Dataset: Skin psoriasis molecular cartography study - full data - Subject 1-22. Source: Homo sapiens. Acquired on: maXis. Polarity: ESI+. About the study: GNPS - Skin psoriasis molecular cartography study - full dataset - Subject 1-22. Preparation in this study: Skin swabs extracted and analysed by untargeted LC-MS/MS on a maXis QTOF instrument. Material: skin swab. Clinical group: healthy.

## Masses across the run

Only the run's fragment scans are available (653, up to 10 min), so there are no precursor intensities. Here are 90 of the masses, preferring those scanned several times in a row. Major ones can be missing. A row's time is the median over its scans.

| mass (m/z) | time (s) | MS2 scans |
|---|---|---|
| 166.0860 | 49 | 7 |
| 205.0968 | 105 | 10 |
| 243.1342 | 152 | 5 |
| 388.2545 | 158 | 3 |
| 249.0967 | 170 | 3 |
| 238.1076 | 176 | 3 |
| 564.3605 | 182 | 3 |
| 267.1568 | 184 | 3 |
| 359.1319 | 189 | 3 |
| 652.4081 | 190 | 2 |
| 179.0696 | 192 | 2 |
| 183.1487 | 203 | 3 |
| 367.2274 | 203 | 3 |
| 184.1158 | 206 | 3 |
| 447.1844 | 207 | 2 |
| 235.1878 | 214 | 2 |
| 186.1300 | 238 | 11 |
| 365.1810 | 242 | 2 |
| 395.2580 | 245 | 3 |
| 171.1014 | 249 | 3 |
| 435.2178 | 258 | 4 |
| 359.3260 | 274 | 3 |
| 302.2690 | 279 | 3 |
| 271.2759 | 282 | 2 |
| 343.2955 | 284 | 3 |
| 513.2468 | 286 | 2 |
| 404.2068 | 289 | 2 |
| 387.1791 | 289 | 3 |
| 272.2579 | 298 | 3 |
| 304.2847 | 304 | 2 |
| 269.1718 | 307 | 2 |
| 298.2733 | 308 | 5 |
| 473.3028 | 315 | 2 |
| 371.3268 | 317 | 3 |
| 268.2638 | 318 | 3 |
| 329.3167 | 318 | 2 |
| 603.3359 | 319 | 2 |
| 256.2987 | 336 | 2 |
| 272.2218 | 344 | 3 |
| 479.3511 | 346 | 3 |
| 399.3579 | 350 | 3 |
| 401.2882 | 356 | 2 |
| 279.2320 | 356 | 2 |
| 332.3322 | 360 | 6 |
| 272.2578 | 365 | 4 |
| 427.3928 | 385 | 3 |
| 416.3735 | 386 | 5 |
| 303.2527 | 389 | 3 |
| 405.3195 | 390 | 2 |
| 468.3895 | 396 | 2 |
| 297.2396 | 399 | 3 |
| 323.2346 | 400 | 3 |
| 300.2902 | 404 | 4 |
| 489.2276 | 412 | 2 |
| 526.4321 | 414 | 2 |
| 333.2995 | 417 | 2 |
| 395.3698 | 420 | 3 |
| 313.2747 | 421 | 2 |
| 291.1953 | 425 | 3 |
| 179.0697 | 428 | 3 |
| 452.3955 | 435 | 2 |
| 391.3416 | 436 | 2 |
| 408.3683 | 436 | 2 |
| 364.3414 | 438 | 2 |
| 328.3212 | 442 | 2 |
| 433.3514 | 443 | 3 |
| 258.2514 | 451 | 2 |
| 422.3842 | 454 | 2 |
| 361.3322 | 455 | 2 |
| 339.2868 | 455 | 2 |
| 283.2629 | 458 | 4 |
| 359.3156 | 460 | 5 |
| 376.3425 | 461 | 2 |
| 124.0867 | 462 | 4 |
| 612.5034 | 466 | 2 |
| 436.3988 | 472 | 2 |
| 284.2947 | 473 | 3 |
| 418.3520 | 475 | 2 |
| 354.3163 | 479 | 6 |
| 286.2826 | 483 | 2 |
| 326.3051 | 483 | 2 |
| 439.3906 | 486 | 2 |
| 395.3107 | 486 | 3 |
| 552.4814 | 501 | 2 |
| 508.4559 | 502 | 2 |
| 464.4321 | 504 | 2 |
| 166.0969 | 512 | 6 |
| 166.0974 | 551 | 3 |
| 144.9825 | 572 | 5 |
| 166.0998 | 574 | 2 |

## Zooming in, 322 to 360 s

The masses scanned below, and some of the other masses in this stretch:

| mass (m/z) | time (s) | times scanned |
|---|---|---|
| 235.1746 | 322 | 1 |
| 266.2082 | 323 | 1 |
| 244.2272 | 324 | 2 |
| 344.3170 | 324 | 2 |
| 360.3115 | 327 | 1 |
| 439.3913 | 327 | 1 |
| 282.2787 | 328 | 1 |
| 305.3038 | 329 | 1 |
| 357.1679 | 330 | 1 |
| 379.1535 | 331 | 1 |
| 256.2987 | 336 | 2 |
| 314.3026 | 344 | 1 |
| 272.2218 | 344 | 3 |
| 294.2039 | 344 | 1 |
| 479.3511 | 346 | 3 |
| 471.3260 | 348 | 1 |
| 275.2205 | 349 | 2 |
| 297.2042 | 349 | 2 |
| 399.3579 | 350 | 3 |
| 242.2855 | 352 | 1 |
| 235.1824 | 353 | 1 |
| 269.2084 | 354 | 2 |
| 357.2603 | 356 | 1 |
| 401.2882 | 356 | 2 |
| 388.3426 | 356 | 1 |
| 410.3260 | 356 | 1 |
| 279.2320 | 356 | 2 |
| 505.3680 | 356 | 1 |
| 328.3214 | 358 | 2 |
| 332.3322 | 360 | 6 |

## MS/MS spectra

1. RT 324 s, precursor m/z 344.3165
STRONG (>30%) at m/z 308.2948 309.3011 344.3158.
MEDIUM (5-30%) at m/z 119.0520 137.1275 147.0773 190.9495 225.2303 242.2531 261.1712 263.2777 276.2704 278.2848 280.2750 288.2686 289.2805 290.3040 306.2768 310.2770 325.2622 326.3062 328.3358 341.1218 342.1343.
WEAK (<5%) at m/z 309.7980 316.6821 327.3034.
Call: The ion is C20H42NO3+.
Peak assignments:
276.2704 = C19H34N+
278.2848 = C19H36N+
308.2948 = C20H38NO+
326.3062 = C20H40NO2+
344.3158 = precursor

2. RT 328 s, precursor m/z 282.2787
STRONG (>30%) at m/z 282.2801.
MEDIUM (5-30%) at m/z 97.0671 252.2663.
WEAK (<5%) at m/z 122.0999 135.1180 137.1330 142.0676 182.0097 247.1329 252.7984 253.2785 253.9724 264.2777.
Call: Best ion formula, uncertain: C18H36NO+. A better scan would help confirm this.

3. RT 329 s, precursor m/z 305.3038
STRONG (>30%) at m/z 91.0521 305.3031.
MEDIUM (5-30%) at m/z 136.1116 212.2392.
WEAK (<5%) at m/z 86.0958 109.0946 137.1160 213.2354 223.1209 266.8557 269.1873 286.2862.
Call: Best ion formula, uncertain: C21H38N+. The selected precursor is its M+1 isotope peak.

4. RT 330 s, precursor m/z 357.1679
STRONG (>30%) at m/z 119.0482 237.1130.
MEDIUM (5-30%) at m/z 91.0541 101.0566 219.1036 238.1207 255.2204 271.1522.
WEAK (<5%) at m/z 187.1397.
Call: C21H25O5+; most likely C21H24O5 as [M+H]+. No structure assigned.
Peak assignments:
91.0541 = C7H7+
119.0482 = C8H7O+
237.1130 = C13H17O4+
238.1207 = C13H18O4+•

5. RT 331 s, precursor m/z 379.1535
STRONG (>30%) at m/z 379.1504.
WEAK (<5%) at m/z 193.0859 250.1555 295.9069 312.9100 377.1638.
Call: Best ion formula, uncertain: C21H24NaO5+. This ion alone may not settle the call.

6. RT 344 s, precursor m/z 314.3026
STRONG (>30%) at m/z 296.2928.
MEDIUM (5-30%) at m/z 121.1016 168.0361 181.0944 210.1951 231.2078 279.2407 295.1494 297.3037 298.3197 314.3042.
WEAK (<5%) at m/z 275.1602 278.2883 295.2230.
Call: C19H40NO2+; most likely C19H39NO2 as [M+H]+. No structure assigned. A better scan would help confirm this.
Peak assignments:
121.1016 = C9H13+
296.2928 = C19H38NO+
314.3042 = precursor

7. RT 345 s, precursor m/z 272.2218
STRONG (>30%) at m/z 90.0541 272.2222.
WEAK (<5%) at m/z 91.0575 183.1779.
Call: [M+H]+ of C15H29NO3; a weak lead is N-Dodecanoyl-N-methylglycine, CCCCCCCCCCCC(=O)N(C)CC(=O)O or something close to it. Likely class: Carboxylic acids and derivatives.
Peak assignments:
90.0541 = C3H8NO2+
272.2222 = precursor

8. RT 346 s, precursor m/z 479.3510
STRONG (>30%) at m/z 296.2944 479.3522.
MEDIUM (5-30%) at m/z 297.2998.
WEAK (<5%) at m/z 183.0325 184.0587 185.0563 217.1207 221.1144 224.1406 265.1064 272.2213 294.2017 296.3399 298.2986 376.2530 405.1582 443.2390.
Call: [M+H]+ of C24H50N2O5S; a weak lead is CCCCCCCCCCCCCCCC(=O)NCCC[N+](C)(C)CC(O)CS(=O)(=O)[O-] or something close to it. A better scan would help confirm this.
Peak assignments:
296.2944 = C19H38NO+
479.3522 = precursor

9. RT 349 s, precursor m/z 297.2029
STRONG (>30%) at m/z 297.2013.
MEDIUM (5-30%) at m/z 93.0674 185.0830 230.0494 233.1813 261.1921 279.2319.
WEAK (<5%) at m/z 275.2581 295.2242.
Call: The ion is C15H30NaO4+. This ion alone may not settle the call.

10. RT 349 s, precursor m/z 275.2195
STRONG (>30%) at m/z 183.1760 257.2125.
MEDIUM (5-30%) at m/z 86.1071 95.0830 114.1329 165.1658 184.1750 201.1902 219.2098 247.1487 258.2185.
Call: The ion is C15H31O4+. A better scan would help confirm this.

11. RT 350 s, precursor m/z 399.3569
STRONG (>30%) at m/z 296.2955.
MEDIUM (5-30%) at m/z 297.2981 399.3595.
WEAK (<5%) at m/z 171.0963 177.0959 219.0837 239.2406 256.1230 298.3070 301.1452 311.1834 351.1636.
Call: Likely pendecamaine, CCCCCCCCCCCCCCCC(=O)NCCC[N+](C)(C)CC(=O)[O-] or a close isomer (C23H46N2O3, [M+H]+). A better scan would help confirm this.
Peak assignments:
296.2955 = C19H38NO+
399.3595 = precursor

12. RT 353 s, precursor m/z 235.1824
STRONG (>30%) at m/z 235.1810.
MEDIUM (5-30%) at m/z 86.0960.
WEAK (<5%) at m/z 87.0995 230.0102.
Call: Best ion formula, uncertain: C14H23N2O+. A better scan would help confirm this.
Peak assignments:
86.0960 = C5H12N+
235.1810 = precursor

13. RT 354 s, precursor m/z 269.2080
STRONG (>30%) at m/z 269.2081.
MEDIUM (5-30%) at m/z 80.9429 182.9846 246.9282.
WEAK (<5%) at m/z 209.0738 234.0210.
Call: Best ion formula, uncertain: C14H30NaO3+. This ion alone may not settle the call.

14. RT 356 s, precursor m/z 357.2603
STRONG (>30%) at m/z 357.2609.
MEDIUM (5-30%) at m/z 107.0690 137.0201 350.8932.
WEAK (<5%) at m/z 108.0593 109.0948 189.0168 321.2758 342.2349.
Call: [M+Na]+ of C18H38O5; a weak lead is 2-[2-[2-(2-decoxyethoxy)ethoxy]ethoxy]ethanol, CCCCCCCCCCOCCOCCOCCOCCO or something close to it. Likely class: Organooxygen compounds. This ion alone may not settle the call.
Peak assignments:
107.0690 = C4H11O3+
357.2609 = precursor

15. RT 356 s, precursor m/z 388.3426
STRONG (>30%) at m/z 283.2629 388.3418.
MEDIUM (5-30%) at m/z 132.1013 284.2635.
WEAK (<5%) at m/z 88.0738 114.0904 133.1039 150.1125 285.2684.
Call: Likely 2-[bis(2-hydroxyethyl)amino]ethyl hexadecanoate, CCCCCCCCCCCCCCCC(=O)OCCN(CCO)CCO or a close isomer (C22H45NO4, [M+H]+). Likely class: Fatty Acyls.
Peak assignments:
114.0904 = C6H12NO+
132.1013 = C6H14NO2+
283.2629 = C18H35O2+
388.3418 = precursor

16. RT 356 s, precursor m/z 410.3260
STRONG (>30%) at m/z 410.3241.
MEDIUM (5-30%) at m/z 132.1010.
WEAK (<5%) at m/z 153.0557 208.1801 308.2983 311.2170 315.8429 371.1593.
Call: Comes out with scan 15, and the two masses fit one molecule, C22H45NO4, as [M+H]+ there and [M+Na]+ here. [M+Na]+ of C22H45NO4; a weak lead is 2-[bis(2-hydroxyethyl)amino]ethyl hexadecanoate, CCCCCCCCCCCCCCCC(=O)OCCN(CCO)CCO or something close to it. Likely class: Fatty Acyls. This ion alone may not settle the call.
Peak assignments:
132.1010 = C6H14NO2+
311.2170 = C16H32NaO4+
410.3241 = precursor

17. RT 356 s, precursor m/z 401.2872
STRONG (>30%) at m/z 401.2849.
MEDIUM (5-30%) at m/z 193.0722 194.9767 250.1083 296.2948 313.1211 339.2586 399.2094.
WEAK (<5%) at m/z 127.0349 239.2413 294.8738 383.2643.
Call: The ion is C20H42NaO6+. This ion alone may not settle the call.

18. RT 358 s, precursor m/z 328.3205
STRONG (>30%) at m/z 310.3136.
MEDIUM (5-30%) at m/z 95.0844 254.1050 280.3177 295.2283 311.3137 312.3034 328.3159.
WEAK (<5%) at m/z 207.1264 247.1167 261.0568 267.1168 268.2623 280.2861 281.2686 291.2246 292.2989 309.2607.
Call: The ion is C20H42NO2+.

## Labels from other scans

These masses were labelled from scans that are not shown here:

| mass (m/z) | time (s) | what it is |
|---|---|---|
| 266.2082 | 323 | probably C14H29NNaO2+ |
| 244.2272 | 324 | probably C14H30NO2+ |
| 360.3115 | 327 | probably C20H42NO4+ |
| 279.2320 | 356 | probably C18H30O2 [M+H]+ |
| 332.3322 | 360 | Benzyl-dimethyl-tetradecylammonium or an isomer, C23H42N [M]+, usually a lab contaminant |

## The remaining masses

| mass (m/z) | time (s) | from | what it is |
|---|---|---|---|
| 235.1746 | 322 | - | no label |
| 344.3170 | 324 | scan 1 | C20H42NO3+ |
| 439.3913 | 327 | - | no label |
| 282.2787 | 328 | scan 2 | tentatively C18H36NO+ |
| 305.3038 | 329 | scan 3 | perhaps an isotope peak of C21H38N+ |
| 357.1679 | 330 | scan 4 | probably C21H24O5 [M+H]+ |
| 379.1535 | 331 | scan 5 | tentatively C21H24NaO5+ |
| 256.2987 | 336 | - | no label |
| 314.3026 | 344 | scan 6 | probably C19H39NO2 [M+H]+ |
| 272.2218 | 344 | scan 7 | tentatively N-Dodecanoyl-N-methylglycine or an isomer, C15H29NO3 [M+H]+, usually a lab contaminant |
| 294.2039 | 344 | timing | probably [M+Na]+ of the molecule that gives 272.2218 (tentatively N-Dodecanoyl-N-methylglycine or an isomer), usually a lab contaminant |
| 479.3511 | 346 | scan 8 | tentatively CCCCCCCCCCCCCCCC(=O)NCCC[N+](C)(C)CC(O)CS(=O)(=O)[O-] or an isomer, C24H50N2O5S [M+H]+, usually a lab contaminant |
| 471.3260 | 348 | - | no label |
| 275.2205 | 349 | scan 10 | probably C15H31O4+ |
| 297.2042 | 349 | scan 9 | probably C15H30NaO4+ |
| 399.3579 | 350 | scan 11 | likely pendecamaine or an isomer, C23H46N2O3 [M+H]+, usually a lab contaminant |
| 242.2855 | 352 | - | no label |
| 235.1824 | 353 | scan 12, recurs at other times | tentatively C14H23N2O+ (perhaps background, or a peak's tail) |
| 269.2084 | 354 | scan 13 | tentatively C14H30NaO3+ |
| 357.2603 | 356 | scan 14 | tentatively 2-[2-[2-(2-decoxyethoxy)ethoxy]ethoxy]ethanol or an isomer, C18H38O5 [M+Na]+, usually a lab contaminant |
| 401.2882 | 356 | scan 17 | probably C20H42NaO6+ |
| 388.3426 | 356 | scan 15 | likely 2-[bis(2-hydroxyethyl)amino]ethyl hexadecanoate or an isomer, C22H45NO4 [M+H]+, usually a lab contaminant |
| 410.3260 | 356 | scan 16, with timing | probably [M+Na]+ of the molecule that gives 388.3426 (C22H45NO4), usually a lab contaminant |
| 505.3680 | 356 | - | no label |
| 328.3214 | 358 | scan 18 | probably C20H42NO2+ |

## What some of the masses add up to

- At 344 s, 2 masses probably come from one molecule, tentatively N-Dodecanoyl-N-methylglycine or an isomer (C15H29NO3), usually a lab contaminant: 272.2218 [M+H]+ and 294.2039 [M+Na]+.
- At 356 s, 2 masses probably come from one molecule, likely 2-[bis(2-hydroxyethyl)amino]ethyl hexadecanoate or an isomer (C22H45NO4), usually a lab contaminant: 388.3426 [M+H]+ and 410.3260 [M+Na]+.